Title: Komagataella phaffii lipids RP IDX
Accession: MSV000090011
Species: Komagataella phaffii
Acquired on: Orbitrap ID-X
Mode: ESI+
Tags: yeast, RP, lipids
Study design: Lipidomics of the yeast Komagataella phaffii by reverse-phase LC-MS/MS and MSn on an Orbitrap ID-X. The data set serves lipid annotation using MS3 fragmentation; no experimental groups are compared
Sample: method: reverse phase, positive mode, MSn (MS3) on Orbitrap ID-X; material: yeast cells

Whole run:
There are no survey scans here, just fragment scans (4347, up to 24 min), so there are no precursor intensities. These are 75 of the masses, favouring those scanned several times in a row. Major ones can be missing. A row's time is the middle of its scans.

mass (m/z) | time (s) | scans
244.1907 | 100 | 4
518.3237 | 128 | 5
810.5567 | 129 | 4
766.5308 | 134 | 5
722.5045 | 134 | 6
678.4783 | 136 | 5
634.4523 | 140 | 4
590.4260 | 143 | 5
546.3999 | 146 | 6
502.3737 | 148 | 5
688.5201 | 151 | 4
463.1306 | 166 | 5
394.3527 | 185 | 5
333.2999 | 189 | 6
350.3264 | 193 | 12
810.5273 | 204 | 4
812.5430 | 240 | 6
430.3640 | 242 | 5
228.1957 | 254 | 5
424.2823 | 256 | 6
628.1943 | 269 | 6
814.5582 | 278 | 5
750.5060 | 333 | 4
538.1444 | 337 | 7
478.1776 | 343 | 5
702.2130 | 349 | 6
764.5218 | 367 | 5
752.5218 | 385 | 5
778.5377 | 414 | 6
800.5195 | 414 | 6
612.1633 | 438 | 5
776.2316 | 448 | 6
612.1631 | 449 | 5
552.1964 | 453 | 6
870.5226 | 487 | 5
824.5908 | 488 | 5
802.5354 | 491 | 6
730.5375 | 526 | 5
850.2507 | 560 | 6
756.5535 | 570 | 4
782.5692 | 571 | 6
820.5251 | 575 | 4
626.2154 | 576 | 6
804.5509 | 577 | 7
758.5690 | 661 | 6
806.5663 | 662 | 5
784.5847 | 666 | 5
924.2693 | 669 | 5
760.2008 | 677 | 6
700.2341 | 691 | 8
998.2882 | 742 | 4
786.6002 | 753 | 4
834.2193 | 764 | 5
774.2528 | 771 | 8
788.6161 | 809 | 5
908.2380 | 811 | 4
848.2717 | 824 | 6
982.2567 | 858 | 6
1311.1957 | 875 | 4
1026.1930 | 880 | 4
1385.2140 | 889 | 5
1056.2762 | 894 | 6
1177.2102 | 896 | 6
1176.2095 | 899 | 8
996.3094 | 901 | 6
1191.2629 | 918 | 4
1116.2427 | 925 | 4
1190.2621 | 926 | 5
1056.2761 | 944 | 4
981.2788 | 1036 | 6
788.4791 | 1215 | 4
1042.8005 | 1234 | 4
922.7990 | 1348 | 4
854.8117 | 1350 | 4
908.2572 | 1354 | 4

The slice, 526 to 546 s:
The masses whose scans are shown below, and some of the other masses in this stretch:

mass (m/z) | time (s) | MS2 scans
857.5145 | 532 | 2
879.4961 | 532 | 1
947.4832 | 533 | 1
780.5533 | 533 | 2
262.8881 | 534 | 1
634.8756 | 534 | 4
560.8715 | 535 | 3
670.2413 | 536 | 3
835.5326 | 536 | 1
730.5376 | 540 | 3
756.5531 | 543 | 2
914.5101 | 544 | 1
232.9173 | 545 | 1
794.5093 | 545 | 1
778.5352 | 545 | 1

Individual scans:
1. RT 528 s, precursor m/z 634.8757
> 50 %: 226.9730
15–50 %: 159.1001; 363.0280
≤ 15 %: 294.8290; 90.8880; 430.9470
Reads as salt cluster ion. (p = 0.65)

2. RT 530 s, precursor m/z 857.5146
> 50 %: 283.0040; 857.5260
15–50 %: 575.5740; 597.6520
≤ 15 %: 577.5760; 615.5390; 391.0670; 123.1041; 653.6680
Tentative composition C43H79NaO13P+. This scan alone may not settle the call.

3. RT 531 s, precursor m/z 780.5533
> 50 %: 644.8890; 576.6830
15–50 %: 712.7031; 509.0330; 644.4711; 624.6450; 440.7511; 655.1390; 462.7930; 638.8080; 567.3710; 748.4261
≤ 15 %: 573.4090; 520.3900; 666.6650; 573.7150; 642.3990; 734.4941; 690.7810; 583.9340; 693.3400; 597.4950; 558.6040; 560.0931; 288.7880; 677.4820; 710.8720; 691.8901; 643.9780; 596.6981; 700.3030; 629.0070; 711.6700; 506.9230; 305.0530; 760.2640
Tentative composition C44H79NO8P+. Much of the strong signal is not assigned to this ion.

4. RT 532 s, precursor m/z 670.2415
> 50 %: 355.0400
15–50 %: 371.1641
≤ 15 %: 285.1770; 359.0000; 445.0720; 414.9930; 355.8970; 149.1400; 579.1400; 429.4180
Reads as siloxane background ion. This scan alone may not settle the call. (p = 0.93)

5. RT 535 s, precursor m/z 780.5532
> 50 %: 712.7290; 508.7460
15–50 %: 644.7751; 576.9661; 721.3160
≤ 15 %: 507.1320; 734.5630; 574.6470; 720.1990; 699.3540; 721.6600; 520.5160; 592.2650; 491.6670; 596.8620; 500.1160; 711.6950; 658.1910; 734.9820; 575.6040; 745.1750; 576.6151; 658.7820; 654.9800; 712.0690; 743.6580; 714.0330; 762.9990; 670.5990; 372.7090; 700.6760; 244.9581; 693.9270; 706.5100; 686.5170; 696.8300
Tentative composition C44H79NO8P+. Much of the strong signal is not assigned to this ion.

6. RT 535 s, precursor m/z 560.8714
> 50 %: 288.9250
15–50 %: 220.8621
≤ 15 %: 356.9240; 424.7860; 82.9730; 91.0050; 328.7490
Reads as inorganic or metal-containing ion. (p = 0.80)

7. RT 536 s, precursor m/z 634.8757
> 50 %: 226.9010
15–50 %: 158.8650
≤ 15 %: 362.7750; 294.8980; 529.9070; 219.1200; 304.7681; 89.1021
Reads as salt cluster ion. (p = 0.65)

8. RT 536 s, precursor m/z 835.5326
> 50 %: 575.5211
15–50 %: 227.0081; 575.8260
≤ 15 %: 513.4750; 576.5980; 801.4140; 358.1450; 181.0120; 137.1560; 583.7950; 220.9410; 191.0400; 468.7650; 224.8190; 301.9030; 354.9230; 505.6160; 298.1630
Tentative composition C43H80O13P+. Another ion of the same compound would help confirm this.

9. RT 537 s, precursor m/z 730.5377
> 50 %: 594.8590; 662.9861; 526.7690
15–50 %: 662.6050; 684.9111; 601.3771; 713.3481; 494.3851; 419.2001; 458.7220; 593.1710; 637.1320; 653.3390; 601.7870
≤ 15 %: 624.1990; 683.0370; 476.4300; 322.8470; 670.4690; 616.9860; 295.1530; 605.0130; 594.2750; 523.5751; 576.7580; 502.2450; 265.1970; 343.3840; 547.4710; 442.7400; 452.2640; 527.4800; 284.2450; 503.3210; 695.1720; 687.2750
Tentative composition C40H77NO8P+. Much of the strong signal is not assigned to this ion.

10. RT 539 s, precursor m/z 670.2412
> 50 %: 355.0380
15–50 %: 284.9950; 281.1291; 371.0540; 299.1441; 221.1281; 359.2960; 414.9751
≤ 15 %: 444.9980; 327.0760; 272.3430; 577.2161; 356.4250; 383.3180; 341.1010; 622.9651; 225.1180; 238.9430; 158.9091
Reads as siloxane background ion. This scan alone may not settle the call. (p = 0.93)

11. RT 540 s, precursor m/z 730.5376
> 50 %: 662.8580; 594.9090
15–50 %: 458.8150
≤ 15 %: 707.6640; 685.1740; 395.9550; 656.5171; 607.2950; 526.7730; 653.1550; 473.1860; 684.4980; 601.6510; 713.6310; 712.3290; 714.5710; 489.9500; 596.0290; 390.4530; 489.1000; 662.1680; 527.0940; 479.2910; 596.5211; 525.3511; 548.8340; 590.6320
Tentative composition C40H77NO8P+. Much of the strong signal is not assigned to this ion.

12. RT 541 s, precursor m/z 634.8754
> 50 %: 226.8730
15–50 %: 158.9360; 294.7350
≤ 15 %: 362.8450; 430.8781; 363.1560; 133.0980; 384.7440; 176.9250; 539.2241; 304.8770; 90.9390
Reads as salt cluster ion. (p = 0.65)

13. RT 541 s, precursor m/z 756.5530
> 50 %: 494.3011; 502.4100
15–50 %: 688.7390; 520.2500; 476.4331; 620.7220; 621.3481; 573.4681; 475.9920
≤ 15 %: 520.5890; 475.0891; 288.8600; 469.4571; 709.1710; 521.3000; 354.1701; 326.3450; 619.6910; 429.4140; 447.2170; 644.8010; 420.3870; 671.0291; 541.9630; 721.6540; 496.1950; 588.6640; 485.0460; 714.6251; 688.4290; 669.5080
Tentative composition C42H79NO8P+.

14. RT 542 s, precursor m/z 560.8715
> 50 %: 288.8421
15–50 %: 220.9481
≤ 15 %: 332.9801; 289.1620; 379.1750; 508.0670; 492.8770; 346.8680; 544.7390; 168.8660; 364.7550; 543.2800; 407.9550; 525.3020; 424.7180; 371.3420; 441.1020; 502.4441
Reads as inorganic or metal-containing ion. (p = 0.65)

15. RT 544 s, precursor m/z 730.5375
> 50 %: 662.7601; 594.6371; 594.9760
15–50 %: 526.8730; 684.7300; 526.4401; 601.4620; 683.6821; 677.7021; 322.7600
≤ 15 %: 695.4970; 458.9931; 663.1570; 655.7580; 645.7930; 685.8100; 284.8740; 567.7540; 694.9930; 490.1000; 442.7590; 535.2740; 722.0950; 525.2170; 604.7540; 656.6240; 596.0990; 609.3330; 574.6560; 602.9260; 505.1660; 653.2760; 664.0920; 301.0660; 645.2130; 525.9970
Tentative composition C40H77NO8P+. Much of the strong signal is not assigned to this ion.

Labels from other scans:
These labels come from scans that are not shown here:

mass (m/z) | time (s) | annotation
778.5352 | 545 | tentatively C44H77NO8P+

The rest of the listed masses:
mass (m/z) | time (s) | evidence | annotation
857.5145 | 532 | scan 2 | tentatively C43H79NaO13P+
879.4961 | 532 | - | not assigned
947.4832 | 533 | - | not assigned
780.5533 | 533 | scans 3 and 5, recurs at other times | tentatively C44H79NO8P+ (the spectrum may be mixed) (perhaps background, or a peak's tail)
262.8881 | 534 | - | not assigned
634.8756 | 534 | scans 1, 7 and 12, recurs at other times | probably a salt cluster ion (perhaps background, or a peak's tail)
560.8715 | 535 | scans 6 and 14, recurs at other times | probably an inorganic or metal-containing ion (perhaps background, or a peak's tail)
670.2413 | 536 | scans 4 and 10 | probably a siloxane background ion
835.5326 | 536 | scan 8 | tentatively C43H80O13P+
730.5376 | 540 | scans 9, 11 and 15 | tentatively C40H77NO8P+ (the spectrum may be mixed)
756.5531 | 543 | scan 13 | tentatively C42H79NO8P+
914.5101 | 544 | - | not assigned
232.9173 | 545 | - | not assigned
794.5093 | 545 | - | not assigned